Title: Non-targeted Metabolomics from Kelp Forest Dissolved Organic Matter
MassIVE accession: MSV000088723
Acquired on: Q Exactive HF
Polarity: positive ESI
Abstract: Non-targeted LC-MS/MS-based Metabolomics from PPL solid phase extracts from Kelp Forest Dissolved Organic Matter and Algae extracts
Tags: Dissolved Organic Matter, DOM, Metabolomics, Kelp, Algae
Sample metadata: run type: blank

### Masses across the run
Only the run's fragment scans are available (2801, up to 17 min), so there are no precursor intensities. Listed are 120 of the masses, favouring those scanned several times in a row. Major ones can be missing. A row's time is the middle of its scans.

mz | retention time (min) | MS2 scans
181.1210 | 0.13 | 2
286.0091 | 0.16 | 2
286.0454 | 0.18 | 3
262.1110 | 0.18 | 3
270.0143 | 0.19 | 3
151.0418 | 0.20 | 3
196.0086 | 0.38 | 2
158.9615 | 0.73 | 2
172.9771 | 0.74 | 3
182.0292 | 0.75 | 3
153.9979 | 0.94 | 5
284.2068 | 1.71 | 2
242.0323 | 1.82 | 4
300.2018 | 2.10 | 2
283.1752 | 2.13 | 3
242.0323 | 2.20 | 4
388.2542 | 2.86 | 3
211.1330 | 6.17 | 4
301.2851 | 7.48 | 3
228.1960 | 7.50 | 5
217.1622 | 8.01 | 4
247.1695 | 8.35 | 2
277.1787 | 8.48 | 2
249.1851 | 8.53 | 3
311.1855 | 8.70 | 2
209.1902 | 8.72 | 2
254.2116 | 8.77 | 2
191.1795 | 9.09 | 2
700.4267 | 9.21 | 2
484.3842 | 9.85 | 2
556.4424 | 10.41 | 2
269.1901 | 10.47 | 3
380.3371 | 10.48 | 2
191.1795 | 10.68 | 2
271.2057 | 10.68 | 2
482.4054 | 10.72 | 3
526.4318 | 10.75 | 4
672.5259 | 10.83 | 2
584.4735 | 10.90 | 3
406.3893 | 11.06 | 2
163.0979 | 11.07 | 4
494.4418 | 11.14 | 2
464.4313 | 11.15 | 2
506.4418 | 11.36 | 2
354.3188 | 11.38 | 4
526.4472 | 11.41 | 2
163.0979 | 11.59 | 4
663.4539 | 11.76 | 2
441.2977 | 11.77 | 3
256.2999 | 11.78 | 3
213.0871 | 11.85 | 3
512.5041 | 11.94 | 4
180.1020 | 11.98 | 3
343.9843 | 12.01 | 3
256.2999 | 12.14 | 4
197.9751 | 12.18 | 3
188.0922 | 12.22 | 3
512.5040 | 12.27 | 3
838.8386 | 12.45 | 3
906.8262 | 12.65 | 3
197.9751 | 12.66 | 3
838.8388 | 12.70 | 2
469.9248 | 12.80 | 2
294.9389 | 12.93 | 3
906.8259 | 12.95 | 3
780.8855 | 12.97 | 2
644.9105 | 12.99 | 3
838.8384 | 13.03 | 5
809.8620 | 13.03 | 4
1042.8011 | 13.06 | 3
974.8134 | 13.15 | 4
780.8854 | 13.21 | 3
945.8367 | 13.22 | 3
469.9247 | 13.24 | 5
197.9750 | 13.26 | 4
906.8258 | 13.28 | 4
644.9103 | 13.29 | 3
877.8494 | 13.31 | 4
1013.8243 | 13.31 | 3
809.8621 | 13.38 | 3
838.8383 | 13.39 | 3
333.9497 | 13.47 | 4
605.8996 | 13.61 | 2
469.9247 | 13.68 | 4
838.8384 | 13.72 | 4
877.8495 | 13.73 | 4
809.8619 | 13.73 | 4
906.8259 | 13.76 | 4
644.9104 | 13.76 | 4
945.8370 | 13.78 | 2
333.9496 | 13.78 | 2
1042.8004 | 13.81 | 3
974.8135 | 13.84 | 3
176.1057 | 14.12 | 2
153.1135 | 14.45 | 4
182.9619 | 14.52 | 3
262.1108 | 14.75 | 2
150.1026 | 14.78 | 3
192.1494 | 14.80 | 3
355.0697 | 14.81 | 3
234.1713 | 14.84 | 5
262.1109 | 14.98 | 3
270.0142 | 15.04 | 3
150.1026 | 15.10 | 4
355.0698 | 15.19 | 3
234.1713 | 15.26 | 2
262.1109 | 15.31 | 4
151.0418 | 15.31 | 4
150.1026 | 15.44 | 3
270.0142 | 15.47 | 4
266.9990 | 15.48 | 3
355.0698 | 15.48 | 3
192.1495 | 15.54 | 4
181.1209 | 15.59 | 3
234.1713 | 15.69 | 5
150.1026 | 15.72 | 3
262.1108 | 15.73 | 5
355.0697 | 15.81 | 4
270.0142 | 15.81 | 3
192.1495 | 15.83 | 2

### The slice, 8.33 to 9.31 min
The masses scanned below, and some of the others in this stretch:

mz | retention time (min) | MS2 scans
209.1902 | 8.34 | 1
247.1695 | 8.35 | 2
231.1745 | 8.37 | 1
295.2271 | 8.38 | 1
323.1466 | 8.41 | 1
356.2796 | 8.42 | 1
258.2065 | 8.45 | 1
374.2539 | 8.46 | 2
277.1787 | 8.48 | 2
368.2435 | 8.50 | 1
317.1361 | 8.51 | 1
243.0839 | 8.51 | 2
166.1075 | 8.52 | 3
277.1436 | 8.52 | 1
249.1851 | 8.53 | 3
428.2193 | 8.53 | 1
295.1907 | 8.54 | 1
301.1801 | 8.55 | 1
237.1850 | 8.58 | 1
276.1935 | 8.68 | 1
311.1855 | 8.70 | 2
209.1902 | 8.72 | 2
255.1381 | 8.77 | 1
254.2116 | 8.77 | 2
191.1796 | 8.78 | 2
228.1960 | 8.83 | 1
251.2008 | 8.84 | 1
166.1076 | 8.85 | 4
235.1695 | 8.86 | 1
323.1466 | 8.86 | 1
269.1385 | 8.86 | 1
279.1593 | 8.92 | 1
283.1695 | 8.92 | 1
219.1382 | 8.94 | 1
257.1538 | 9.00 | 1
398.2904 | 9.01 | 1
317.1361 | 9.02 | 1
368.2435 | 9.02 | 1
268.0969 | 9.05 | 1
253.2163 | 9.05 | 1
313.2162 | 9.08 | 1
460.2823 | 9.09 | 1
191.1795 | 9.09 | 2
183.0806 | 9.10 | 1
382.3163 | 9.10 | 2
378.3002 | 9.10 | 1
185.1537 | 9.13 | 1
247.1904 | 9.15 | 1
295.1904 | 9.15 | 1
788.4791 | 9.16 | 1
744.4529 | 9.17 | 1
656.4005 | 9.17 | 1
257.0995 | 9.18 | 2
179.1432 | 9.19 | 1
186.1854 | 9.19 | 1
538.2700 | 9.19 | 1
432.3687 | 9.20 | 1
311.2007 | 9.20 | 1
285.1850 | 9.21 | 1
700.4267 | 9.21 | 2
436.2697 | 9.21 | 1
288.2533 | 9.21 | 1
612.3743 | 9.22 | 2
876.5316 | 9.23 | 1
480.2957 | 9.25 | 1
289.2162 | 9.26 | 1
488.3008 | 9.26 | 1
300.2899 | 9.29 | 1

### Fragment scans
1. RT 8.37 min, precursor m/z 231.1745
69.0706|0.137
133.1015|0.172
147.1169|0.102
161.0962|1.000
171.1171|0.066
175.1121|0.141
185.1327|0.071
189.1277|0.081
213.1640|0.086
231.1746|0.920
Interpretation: Composition C16H23O+; not identified further. Confidence 0.99.
Peaks:
m/z 69.0706 C5H9+
m/z 133.1015 C10H13+
m/z 147.1169 C11H15+
m/z 161.0962 C11H13O+
m/z 171.1171 C13H15+
m/z 175.1121 C12H15O+
m/z 185.1327 C14H17+
m/z 189.1277 C13H17O+
m/z 213.1640 C16H21+
m/z 231.1746 precursor

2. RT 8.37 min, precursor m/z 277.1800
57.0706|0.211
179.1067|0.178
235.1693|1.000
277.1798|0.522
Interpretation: [M+H]+ of C17H24O3; a weak lead is (2,6-ditert-butyl-4-formylphenyl) acetate, CC(=O)Oc1c(C(C)(C)C)cc(C=O)cc1C(C)(C)C or something close to it. Confidence 0.51.
Ranked candidates for C17H24O3 [M+H]+:
(2,6-ditert-butyl-4-formylphenyl) acetate, CC(=O)Oc1c(C(C)(C)C)cc(C=O)cc1C(C)(C)C: 0.21
(2,4-ditert-butyl-6-formylphenyl) acetate, CC(=O)Oc1c(C=O)cc(C(C)(C)C)cc1C(C)(C)C: 0.05
(3,6-ditert-butyl-2-formylphenyl) acetate, CC(=O)Oc1c(C(C)(C)C)ccc(C(C)(C)C)c1C=O: 0.03
CC(=O)OC=C1C=C(C(C)(C)C)C(=O)C(C(C)(C)C)=C1: 0.03
not listed: 0.68
Peaks:
m/z 57.0706 C4H9+
m/z 179.1067 C11H15O2+
m/z 235.1693 C15H23O2+
m/z 277.1798 precursor

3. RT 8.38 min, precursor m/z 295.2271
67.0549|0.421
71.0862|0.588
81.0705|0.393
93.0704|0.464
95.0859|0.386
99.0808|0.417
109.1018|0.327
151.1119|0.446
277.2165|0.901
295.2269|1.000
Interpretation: C18H31O3+; most likely C18H30O3 as [M+H]+. No structure assigned. Confidence 0.98.
Peaks:
m/z 67.0549 C5H7+
m/z 71.0862 C5H11+
m/z 81.0705 C6H9+
m/z 93.0704 C7H9+
m/z 95.0859 C7H11+
m/z 99.0808 C6H11O+
m/z 109.1018 C8H13+
m/z 151.1119 C10H15O+
m/z 277.2165 C18H29O2+
m/z 295.2269 precursor

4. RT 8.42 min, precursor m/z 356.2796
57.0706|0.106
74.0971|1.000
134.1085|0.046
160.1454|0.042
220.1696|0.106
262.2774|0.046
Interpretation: Best ion formula, uncertain: C20H38NO4+. Confidence 0.74.
Peaks:
m/z 57.0706 C4H9+

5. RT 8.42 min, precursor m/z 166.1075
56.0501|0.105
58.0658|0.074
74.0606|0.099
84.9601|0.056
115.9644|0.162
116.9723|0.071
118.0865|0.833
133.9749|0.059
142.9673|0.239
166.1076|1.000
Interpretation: Composition C6H16NO4+; not identified further. Confidence 0.93.
Ranked candidates for C6H15NO4 [M+H]+:
2-hydroxy-N,N-bis(2-hydroxyethyl)ethanamine oxide, [O-][N+](CCO)(CCO)CCO: 0.48
not listed: 0.52
Peaks:
m/z 56.0501 C3H6N+
m/z 58.0658 C3H8N+
m/z 74.0606 C3H8NO+
m/z 118.0865 C5H12NO2+
m/z 166.1076 precursor

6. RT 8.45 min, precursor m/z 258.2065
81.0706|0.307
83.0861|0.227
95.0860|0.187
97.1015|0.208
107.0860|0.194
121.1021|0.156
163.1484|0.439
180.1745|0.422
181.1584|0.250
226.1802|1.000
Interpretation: C14H28NO3+; most likely C14H27NO3 as [M+H]+. No structure assigned. Confidence 0.97.
Peaks:
m/z 81.0706 C6H9+
m/z 83.0861 C6H11+
m/z 95.0860 C7H11+
m/z 97.1015 C7H13+
m/z 107.0860 C8H11+
m/z 121.1021 C9H13+
m/z 163.1484 C12H19+
m/z 180.1745 C12H22N+
m/z 181.1584 C12H21O+
m/z 226.1802 C13H24NO2+

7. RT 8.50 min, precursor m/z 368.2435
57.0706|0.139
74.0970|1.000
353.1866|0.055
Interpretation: Best ion formula, uncertain: C20H34NO5+. Confidence 0.77.
Peaks:
m/z 57.0706 C4H9+
m/z 74.0970 C4H12N+

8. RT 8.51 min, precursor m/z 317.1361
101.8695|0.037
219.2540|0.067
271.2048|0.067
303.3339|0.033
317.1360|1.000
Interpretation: Best ion formula, uncertain: C16H22NaO5+. This ion alone may not settle the call.

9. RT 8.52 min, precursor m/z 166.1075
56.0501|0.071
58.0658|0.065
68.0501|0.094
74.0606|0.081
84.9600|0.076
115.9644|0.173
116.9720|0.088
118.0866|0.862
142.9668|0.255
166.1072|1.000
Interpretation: Composition C6H16NO4+; not identified further. Confidence 0.93.
Ranked candidates for C6H15NO4 [M+H]+:
2-hydroxy-N,N-bis(2-hydroxyethyl)ethanamine oxide, [O-][N+](CCO)(CCO)CCO: 0.48
not listed: 0.52
Peaks:
m/z 56.0501 C3H6N+
m/z 58.0658 C3H8N+
m/z 68.0501 C4H6N+
m/z 74.0606 C3H8NO+
m/z 118.0866 C5H12NO2+
m/z 166.1072 precursor

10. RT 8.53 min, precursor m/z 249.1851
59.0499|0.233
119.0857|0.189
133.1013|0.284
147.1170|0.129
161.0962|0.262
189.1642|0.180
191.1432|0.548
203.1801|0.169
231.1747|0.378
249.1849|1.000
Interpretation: C16H25O2+; most likely C16H24O2 as [M+H]+. No structure assigned. Confidence 0.79.
Peaks:
m/z 59.0499 C3H7O+
m/z 119.0857 C9H11+
m/z 133.1013 C10H13+
m/z 147.1170 C11H15+
m/z 161.0962 C11H13O+
m/z 189.1642 C14H21+
m/z 191.1432 C13H19O+
m/z 203.1801 C15H23+
m/z 231.1747 C16H23O+
m/z 249.1849 precursor

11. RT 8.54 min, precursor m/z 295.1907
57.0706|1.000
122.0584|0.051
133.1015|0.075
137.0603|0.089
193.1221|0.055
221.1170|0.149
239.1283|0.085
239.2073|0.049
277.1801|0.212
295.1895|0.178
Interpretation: C17H27O4+; most likely C17H26O4 as [M+H]+. No structure assigned. Confidence 0.93.
Peaks:
m/z 57.0706 C4H9+
m/z 133.1015 C10H13+
m/z 137.0603 C8H9O2+
m/z 193.1221 C12H17O2+
m/z 221.1170 C13H17O3+
m/z 239.1283 C13H19O4+
m/z 277.1801 C17H25O3+
m/z 295.1895 precursor

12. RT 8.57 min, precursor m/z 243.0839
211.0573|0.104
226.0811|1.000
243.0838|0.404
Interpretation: C15H15OS+; most likely C15H14OS as [M+H]+. No structure assigned. Confidence 0.88.
Ranked candidates for C15H14OS [M+H]+:
9,9-dimethylthioxanthene 10-oxide, CC1(C)c2ccccc2S(=O)c2ccccc21: 0.10
2,7-dimethyl-9H-thioxanthene 10-oxide, Cc1ccc2c(c1)Cc1cc(C)ccc1S2=O: 0.07
2-ethyl-8-methyldibenzothiophene 5-oxide, CCc1ccc2c(c1)-c1cc(C)ccc1S2=O: 0.04
1,2-dimethyl-9H-thioxanthene 10-oxide, Cc1ccc2c(c1C)Cc1ccccc1S2=O: 0.04
not listed: 0.75
Peaks:
m/z 211.0573 C14H11S+
m/z 226.0811 C15H14S+•
m/z 243.0838 precursor

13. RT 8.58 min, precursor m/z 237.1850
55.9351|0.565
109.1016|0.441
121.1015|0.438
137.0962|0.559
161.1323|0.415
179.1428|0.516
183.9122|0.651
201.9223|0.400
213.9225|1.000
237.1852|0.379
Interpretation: C15H25O2+; most likely C15H24O2 as [M+H]+. No structure assigned. Confidence 0.85.
Ranked candidates for C15H24O2 [M+H]+:
Isoacoron, CC1CCC2(CC1=O)C(C)CC(=O)C2C(C)C: 0.16
not listed: 0.84
Peaks:
m/z 109.1016 C8H13+
m/z 121.1015 C9H13+
m/z 137.0962 C9H13O+
m/z 161.1323 C12H17+
m/z 179.1428 C12H19O+
m/z 237.1852 precursor

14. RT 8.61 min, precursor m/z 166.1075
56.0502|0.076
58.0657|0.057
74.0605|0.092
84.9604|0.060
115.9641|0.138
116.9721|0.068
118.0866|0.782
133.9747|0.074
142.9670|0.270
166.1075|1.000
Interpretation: Composition C6H16NO4+; not identified further. Confidence 0.93.
Ranked candidates for C6H15NO4 [M+H]+:
2-hydroxy-N,N-bis(2-hydroxyethyl)ethanamine oxide, [O-][N+](CCO)(CCO)CCO: 0.48
not listed: 0.52
Peaks:
m/z 56.0502 C3H6N+
m/z 58.0657 C3H8N+
m/z 74.0605 C3H8NO+
m/z 118.0866 C5H12NO2+
m/z 166.1075 precursor

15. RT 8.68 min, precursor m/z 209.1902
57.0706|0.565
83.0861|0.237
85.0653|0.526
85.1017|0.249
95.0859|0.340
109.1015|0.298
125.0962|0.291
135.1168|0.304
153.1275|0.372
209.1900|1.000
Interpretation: Composition C14H25O+; not identified further. Confidence 1.00.
Ranked candidates for C14H24O [M+H]+:
7,11-dimethyldodeca-6,10-dien-5-one, CCCCC(=O)C=C(C)CCC=C(C)C: 0.20
2,6,10-trimethylundeca-5,9-dien-4-one, CC(C)=CCCC(C)=CC(=O)CC(C)C: 0.03
not listed: 0.77
Peaks:
m/z 57.0706 C4H9+
m/z 83.0861 C6H11+
m/z 85.0653 C5H9O+
m/z 85.1017 C6H13+
m/z 95.0859 C7H11+
m/z 109.1015 C8H13+
m/z 125.0962 C8H13O+
m/z 135.1168 C10H15+
m/z 153.1275 C10H17O+
m/z 209.1900 precursor

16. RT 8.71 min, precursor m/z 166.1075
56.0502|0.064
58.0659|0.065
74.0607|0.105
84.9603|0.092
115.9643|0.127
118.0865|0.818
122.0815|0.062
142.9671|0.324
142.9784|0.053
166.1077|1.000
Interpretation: Composition C6H16NO4+; not identified further. Confidence 0.93.
Ranked candidates for C6H15NO4 [M+H]+:
2-hydroxy-N,N-bis(2-hydroxyethyl)ethanamine oxide, [O-][N+](CCO)(CCO)CCO: 0.48
not listed: 0.52
Peaks:
m/z 56.0502 C3H6N+
m/z 58.0659 C3H8N+
m/z 74.0607 C3H8NO+
m/z 118.0865 C5H12NO2+
m/z 122.0815 C4H12NO3+
m/z 166.1077 precursor

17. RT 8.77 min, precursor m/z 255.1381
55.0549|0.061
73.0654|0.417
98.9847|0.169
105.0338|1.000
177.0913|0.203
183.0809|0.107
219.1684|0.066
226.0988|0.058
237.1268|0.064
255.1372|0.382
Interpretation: Composition C17H19O2+; not identified further. Confidence 0.99. Class: Benzene and substituted derivatives.
Peaks:
m/z 55.0549 C4H7+
m/z 73.0654 C4H9O+
m/z 105.0338 C7H5O+
m/z 177.0913 C11H13O2+
m/z 183.0809 C13H11O+
m/z 255.1372 precursor

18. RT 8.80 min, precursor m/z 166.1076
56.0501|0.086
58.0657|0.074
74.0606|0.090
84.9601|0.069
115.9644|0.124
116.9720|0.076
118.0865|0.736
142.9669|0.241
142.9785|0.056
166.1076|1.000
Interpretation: Composition C6H16NO4+; not identified further. Confidence 0.93.
Ranked candidates for C6H15NO4 [M+H]+:
2-hydroxy-N,N-bis(2-hydroxyethyl)ethanamine oxide, [O-][N+](CCO)(CCO)CCO: 0.48
not listed: 0.52
Peaks:
m/z 56.0501 C3H6N+
m/z 58.0657 C3H8N+
m/z 74.0606 C3H8NO+
m/z 118.0865 C5H12NO2+
m/z 166.1076 precursor

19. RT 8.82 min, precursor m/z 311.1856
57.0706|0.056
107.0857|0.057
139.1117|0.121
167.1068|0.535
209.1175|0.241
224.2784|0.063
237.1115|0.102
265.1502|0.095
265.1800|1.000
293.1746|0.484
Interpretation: Composition C17H27O5+; not identified further. This ion alone may not settle the call. Confidence 0.92.
Peaks:
m/z 57.0706 C4H9+
m/z 107.0857 C8H11+
m/z 139.1117 C9H15O+
m/z 167.1068 C10H15O2+
m/z 209.1175 C12H17O3+
m/z 265.1800 C16H25O3+
m/z 293.1746 C17H25O4+

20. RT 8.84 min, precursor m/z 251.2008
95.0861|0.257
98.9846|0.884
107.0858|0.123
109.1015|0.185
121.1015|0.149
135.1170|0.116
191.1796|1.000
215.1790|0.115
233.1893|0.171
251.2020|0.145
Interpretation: Tentatively Sclareolide, CC1(C)CCCC2(C)C1CCC1(C)OC(=O)CC12 (C16H26O2, [M+H]+). Confidence 0.64. Class: Naphthofurans.
Ranked candidates for C16H26O2 [M+H]+:
Sclareolide, CC1(C)CCCC2(C)C1CCC1(C)OC(=O)CC12: 0.64
CC1CCC2C(C)(C)CCCC23OC(=O)CC13C: 0.07
CC1CC2C(C)(C)CCCC2(C)C2CC(=O)OC12: 0.06
CC1CCC2C(C)(C)CCCC23CC(=O)OC13C: 0.05
CC1CCCC2(C)C1CCC(C)C21CCC(=O)O1: 0.03
not listed: 0.15
Peaks:
m/z 95.0861 C7H11+
m/z 107.0858 C8H11+
m/z 109.1015 C8H13+
m/z 121.1015 C9H13+
m/z 135.1170 C10H15+
m/z 191.1796 C14H23+
m/z 215.1790 C16H23+
m/z 251.2020 precursor

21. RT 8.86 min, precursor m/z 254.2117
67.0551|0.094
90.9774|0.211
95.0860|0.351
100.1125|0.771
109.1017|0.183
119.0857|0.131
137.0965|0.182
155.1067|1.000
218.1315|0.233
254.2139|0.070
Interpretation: Composition C15H28NO2+; not identified further. Confidence 0.99.
Peaks:
m/z 67.0551 C5H7+
m/z 95.0860 C7H11+
m/z 100.1125 C6H14N+
m/z 109.1017 C8H13+
m/z 119.0857 C9H11+
m/z 137.0965 C9H13O+
m/z 155.1067 C9H15O2+
m/z 254.2139 precursor

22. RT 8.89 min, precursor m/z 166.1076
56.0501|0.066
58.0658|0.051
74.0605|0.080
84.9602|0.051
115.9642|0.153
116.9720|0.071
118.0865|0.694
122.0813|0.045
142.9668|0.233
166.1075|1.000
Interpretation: Composition C6H16NO4+; not identified further. Confidence 0.93.
Ranked candidates for C6H15NO4 [M+H]+:
2-hydroxy-N,N-bis(2-hydroxyethyl)ethanamine oxide, [O-][N+](CCO)(CCO)CCO: 0.48
not listed: 0.52
Peaks:
m/z 56.0501 C3H6N+
m/z 58.0658 C3H8N+
m/z 74.0605 C3H8NO+
m/z 118.0865 C5H12NO2+
m/z 122.0813 C4H12NO3+
m/z 166.1075 precursor

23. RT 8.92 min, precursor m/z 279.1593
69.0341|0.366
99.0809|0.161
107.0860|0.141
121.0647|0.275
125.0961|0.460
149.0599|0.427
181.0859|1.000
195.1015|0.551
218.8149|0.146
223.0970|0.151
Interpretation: C16H23O4+; most likely C16H22O4 as [M+H]+. No structure assigned. Confidence 0.74.
Peaks:
m/z 69.0341 C4H5O+
m/z 99.0809 C6H11O+
m/z 107.0860 C8H11+
m/z 121.0647 C8H9O+
m/z 125.0961 C8H13O+
m/z 149.0599 C9H9O2+
m/z 181.0859 C10H13O3+
m/z 195.1015 C11H15O3+
m/z 223.0970 C12H15O4+

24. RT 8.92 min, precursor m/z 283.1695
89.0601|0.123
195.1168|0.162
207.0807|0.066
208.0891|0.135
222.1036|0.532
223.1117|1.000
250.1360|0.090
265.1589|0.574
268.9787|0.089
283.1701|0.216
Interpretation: Composition C19H23O2+; not identified further. Confidence 1.00.
Peaks:
m/z 195.1168 C15H15+
m/z 208.0891 C15H12O+•
m/z 222.1036 C16H14O+•
m/z 223.1117 C16H15O+
m/z 265.1589 C19H21O+
m/z 283.1701 precursor

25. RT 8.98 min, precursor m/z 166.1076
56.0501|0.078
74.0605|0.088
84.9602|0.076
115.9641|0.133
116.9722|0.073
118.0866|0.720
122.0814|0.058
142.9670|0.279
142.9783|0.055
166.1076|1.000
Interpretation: Composition C6H16NO4+; not identified further. Confidence 0.93.
Ranked candidates for C6H15NO4 [M+H]+:
2-hydroxy-N,N-bis(2-hydroxyethyl)ethanamine oxide, [O-][N+](CCO)(CCO)CCO: 0.48
not listed: 0.52
Peaks:
m/z 56.0501 C3H6N+
m/z 74.0605 C3H8NO+
m/z 118.0866 C5H12NO2+
m/z 122.0814 C4H12NO3+
m/z 166.1076 precursor

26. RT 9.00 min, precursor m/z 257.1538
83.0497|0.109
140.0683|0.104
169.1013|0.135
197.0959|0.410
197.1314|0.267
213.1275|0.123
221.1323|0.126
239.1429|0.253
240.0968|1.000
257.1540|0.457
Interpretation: Best ion formula, uncertain: C17H21O2+.

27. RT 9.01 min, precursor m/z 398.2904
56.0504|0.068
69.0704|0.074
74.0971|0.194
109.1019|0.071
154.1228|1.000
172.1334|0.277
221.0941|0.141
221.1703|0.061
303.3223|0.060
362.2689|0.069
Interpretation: C22H40NO5+; most likely C22H39NO5 as [M+H]+. No structure assigned. Confidence 0.93. Class: Fatty Acyls.
Ranked candidates for C22H39NO5 [M+H]+:
O=C(O)CCCCCCCCCCCC(=O)NCC1(CC(=O)O)CCCCC1 (in silico): 0.10
not listed: 0.90
Peaks:
m/z 56.0504 C3H6N+
m/z 69.0704 C5H9+
m/z 74.0971 C4H12N+
m/z 109.1019 C8H13+
m/z 154.1228 C9H16NO+
m/z 172.1334 C9H18NO2+
m/z 362.2689 C22H36NO3+

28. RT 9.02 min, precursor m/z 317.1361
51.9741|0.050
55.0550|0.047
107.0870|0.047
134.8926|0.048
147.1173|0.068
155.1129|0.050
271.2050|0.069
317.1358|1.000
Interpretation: Best ion formula, uncertain: C16H22NaO5+. This ion alone may not settle the call.

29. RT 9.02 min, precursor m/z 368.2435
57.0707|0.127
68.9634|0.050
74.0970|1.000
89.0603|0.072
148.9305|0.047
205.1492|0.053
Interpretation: Best ion formula, uncertain: C20H34NO5+. Confidence 0.85.
Peaks:
m/z 57.0707 C4H9+
m/z 74.0970 C4H12N+

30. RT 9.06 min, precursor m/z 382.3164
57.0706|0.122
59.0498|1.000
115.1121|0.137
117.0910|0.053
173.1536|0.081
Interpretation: C19H44NO6+; most likely C19H40O6 as [M+NH4]+. No structure assigned. Confidence 0.98. Class: Organooxygen compounds.
Ranked candidates for C19H40O6 [M+NH4]+:
5,8,11,14-tetramethyl-4,7,10,13,16-pentaoxaicosan-2-ol, CCCCOCC(C)OCC(C)OCC(C)OCC(C)OCC(C)O: 0.21
CCCCOC(C)COC(C)COC(C)COC(C)COC(C)CO: 0.10
CC(C)COC(C)COC(C)COC(C)COC(C)COC(C)CO: 0.06
not listed: 0.63
Peaks:
m/z 57.0706 C4H9+
m/z 59.0498 C3H7O+
m/z 115.1121 C7H15O+
m/z 117.0910 C6H13O2+
m/z 173.1536 C10H21O2+

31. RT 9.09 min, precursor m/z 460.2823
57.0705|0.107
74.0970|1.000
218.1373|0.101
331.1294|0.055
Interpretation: By mass alone: 74.0970 C4H12N+, 57.0705 C4H9+. No formula scored well. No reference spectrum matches.

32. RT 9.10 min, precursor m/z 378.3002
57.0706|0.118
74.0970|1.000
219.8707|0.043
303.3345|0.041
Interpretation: Composition C23H40NO3+; not identified further. Confidence 0.98.
Peaks:
m/z 57.0706 C4H9+
m/z 74.0970 C4H12N+

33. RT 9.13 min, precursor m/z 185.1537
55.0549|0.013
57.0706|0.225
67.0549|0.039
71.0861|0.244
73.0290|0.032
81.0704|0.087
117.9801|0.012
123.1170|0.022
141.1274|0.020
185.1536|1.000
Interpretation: Composition C11H21O2+; not identified further. Confidence 1.00.
Peaks:
m/z 55.0549 C4H7+
m/z 57.0706 C4H9+
m/z 67.0549 C5H7+
m/z 71.0861 C5H11+
m/z 73.0290 C3H5O2+
m/z 81.0704 C6H9+
m/z 123.1170 C9H15+
m/z 141.1274 C9H17O+
m/z 185.1536 precursor

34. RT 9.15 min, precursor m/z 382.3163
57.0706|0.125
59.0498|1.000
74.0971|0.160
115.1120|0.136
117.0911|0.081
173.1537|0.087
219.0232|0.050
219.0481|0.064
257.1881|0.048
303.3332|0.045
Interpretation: C19H44NO6+; most likely C19H40O6 as [M+NH4]+. No structure assigned. Confidence 0.95.
Ranked candidates for C19H40O6 [M+NH4]+:
5,8,11,14-tetramethyl-4,7,10,13,16-pentaoxaicosan-2-ol, CCCCOCC(C)OCC(C)OCC(C)OCC(C)OCC(C)O: 0.21
CCCCOC(C)COC(C)COC(C)COC(C)COC(C)CO: 0.10
CC(C)COC(C)COC(C)COC(C)COC(C)COC(C)CO: 0.06
not listed: 0.63
Peaks:
m/z 57.0706 C4H9+
m/z 59.0498 C3H7O+
m/z 115.1120 C7H15O+
m/z 117.0911 C6H13O2+
m/z 173.1537 C10H21O2+

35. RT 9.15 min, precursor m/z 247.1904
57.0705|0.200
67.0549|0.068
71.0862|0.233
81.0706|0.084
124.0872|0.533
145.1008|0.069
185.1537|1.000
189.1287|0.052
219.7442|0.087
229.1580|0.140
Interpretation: C13H27O4+; most likely C13H26O4 as [M+H]+. No structure assigned. Confidence 0.83.
Ranked candidates for C13H26O4 [M+H]+:
2-(2-hydroxyethoxy)ethyl nonanoate, CCCCCCCCC(=O)OCCOCCO: 0.19
2-(2-hydroxyethoxy)ethyl 7-methyloctanoate, CC(C)CCCCCC(=O)OCCOCCO (in silico): 0.06
not listed: 0.75
Peaks:
m/z 57.0705 C4H9+
m/z 67.0549 C5H7+
m/z 71.0862 C5H11+
m/z 81.0706 C6H9+
m/z 145.1008 C11H13+
m/z 185.1537 C11H21O2+

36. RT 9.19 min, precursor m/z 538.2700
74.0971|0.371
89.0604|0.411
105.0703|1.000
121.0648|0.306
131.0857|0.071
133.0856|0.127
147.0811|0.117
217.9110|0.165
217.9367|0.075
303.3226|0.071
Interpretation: By mass alone: 131.0857 C10H11+, 121.0648 C8H9O+, 105.0703 C8H9+, 89.0604 C4H9O2+, 74.0971 C4H12N+. No formula scored well. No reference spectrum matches.

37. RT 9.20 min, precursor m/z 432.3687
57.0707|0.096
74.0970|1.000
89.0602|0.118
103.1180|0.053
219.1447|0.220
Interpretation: Best ion formula, uncertain: C24H50NO5+. Confidence 0.71.
Peaks:
m/z 57.0707 C4H9+
m/z 74.0970 C4H12N+

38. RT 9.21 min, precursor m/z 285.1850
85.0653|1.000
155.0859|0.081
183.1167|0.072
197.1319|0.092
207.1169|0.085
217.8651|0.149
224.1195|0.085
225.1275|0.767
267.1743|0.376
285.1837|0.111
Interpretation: Composition C19H25O2+; not identified further. Confidence 1.00.
Peaks:
m/z 85.0653 C5H9O+
m/z 155.0859 C12H11+
m/z 183.1167 C14H15+
m/z 207.1169 C16H15+
m/z 225.1275 C16H17O+
m/z 267.1743 C19H23O+
m/z 285.1837 precursor

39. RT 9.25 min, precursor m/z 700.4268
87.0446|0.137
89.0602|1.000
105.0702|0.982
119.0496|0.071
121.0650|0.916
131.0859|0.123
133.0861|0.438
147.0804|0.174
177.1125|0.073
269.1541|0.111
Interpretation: C36H62NO12+; most likely C36H58O12 as [M+NH4]+. No structure assigned. Confidence 0.96.
Peaks:
m/z 87.0446 C4H7O2+
m/z 89.0602 C4H9O2+
m/z 105.0702 C8H9+
m/z 119.0496 C8H7O+
m/z 121.0650 C8H9O+
m/z 131.0859 C10H11+
m/z 133.0861 C6H13O3+
m/z 147.0804 C10H11O+
m/z 177.1125 C8H17O4+
m/z 269.1541 C18H21O2+

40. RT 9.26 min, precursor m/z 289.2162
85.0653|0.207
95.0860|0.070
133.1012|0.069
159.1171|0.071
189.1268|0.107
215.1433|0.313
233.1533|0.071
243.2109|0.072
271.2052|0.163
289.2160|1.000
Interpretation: Composition C19H29O2+; not identified further. Confidence 1.00.
Peaks:
m/z 85.0653 C5H9O+
m/z 95.0860 C7H11+
m/z 133.1012 C10H13+
m/z 159.1171 C12H15+
m/z 215.1433 C15H19O+
m/z 233.1533 C15H21O2+
m/z 243.2109 C18H27+
m/z 289.2160 precursor

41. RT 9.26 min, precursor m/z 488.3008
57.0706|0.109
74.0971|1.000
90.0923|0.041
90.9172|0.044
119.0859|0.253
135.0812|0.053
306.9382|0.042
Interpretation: Candidate ion formulas, none certain: C28H42NO6+ 0.68. Assuming C28H42NO6+: fragments: 135.0812 C9H11O+, 119.0859 C9H11+, 57.0706 C4H9+. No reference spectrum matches.

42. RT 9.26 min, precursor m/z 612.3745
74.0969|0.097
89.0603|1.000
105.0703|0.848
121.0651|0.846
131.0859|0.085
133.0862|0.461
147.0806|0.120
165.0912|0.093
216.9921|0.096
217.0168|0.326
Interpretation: Composition C32H54NO10+; not identified further. Confidence 0.90.
Peaks:
m/z 89.0603 C4H9O2+
m/z 105.0703 C8H9+
m/z 121.0651 C8H9O+
m/z 131.0859 C10H11+
m/z 133.0862 C6H13O3+
m/z 147.0806 C10H11O+
m/z 165.0912 C10H13O2+

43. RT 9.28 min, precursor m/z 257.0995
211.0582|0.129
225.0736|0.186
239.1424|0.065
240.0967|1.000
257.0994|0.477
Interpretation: C16H17OS+; most likely C16H16OS as [M+H]+. No structure assigned. Confidence 0.89.
Ranked candidates for C16H16OS [M+H]+:
3-ethyl-8-methyl-6H-benzo[c]thiochromene 5-oxide, CCc1ccc2c(c1)S(=O)Cc1cc(C)ccc1-2: 0.04
2,9,9-trimethylthioxanthene 10-oxide, Cc1ccc2c(c1)C(C)(C)c1ccccc1S2=O: 0.03
CCc1ccc2c(c1)S(=O)c1cc(CC)ccc1-2 (in silico): 0.03
not listed: 0.90
Peaks:
m/z 211.0582 C14H11S+
m/z 225.0736 C15H13S+
m/z 240.0967 C16H16S+•
m/z 257.0994 precursor

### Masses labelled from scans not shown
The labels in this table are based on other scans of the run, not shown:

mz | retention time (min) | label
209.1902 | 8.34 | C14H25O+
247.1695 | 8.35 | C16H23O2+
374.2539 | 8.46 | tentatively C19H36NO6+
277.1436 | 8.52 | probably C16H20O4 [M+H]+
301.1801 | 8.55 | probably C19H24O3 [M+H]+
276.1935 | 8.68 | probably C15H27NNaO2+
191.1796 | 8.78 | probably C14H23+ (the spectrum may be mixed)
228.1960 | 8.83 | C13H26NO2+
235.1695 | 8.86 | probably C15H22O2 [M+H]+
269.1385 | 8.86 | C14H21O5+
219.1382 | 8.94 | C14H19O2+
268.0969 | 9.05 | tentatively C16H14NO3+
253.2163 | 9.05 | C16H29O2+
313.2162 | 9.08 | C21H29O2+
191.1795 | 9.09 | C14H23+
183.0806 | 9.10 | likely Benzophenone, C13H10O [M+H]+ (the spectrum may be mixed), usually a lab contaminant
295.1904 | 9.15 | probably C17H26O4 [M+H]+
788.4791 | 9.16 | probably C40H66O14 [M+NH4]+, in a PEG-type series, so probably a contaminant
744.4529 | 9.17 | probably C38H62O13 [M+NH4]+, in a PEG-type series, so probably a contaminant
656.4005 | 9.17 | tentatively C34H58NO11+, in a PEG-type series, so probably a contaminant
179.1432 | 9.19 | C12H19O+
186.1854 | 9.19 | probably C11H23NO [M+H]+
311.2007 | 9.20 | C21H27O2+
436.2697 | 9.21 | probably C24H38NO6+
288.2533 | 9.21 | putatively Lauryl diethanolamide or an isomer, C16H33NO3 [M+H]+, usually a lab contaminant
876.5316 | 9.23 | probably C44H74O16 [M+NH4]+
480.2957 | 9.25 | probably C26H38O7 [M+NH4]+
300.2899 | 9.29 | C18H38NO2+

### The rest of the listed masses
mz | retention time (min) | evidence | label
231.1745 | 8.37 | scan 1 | C16H23O+
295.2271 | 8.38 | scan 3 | probably C18H30O3 [M+H]+
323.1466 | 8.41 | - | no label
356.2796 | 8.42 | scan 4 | tentatively C20H38NO4+
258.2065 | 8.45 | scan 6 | probably C14H27NO3 [M+H]+
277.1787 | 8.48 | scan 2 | tentatively (2,6-ditert-butyl-4-formylphenyl) acetate or an isomer, C17H24O3 [M+H]+, usually a lab contaminant
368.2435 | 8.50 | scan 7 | tentatively C20H34NO5+
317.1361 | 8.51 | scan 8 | tentatively C16H22NaO5+
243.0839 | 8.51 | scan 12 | probably C15H14OS [M+H]+
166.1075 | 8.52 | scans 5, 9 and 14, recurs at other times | C6H16NO4+ (perhaps background, or a peak's tail)
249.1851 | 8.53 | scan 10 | probably C16H24O2 [M+H]+
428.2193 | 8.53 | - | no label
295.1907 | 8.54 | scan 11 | probably C17H26O4 [M+H]+
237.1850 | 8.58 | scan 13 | probably C15H24O2 [M+H]+
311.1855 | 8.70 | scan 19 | probably C17H27O5+
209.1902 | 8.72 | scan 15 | C14H25O+
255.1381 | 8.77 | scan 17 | C17H19O2+
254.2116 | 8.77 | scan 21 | C15H28NO2+
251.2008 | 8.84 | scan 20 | tentatively Sclareolide, C16H26O2 [M+H]+
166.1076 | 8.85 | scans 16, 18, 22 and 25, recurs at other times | C6H16NO4+ (perhaps background, or a peak's tail)
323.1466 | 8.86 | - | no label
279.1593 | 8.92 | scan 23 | probably C16H22O4 [M+H]+
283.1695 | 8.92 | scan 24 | C19H23O2+
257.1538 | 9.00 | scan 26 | tentatively C17H21O2+
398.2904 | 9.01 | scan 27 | probably C22H39NO5 [M+H]+
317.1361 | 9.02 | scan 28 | tentatively C16H22NaO5+
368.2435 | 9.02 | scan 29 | tentatively C20H34NO5+
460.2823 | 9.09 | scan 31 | no label
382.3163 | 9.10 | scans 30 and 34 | probably C19H40O6 [M+NH4]+
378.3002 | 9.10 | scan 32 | C23H40NO3+
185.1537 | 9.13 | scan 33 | C11H21O2+
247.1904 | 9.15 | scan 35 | probably C13H26O4 [M+H]+
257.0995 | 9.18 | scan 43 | probably C16H16OS [M+H]+
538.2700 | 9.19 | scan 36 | no label
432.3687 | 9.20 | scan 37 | tentatively C24H50NO5+
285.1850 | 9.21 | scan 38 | C19H25O2+
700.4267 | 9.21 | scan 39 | probably C36H58O12 [M+NH4]+, in a PEG-type series, so probably a contaminant
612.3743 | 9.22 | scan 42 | C32H54NO10+, in a PEG-type series, so probably a contaminant
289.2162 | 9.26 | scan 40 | C19H29O2+
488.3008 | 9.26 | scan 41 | no label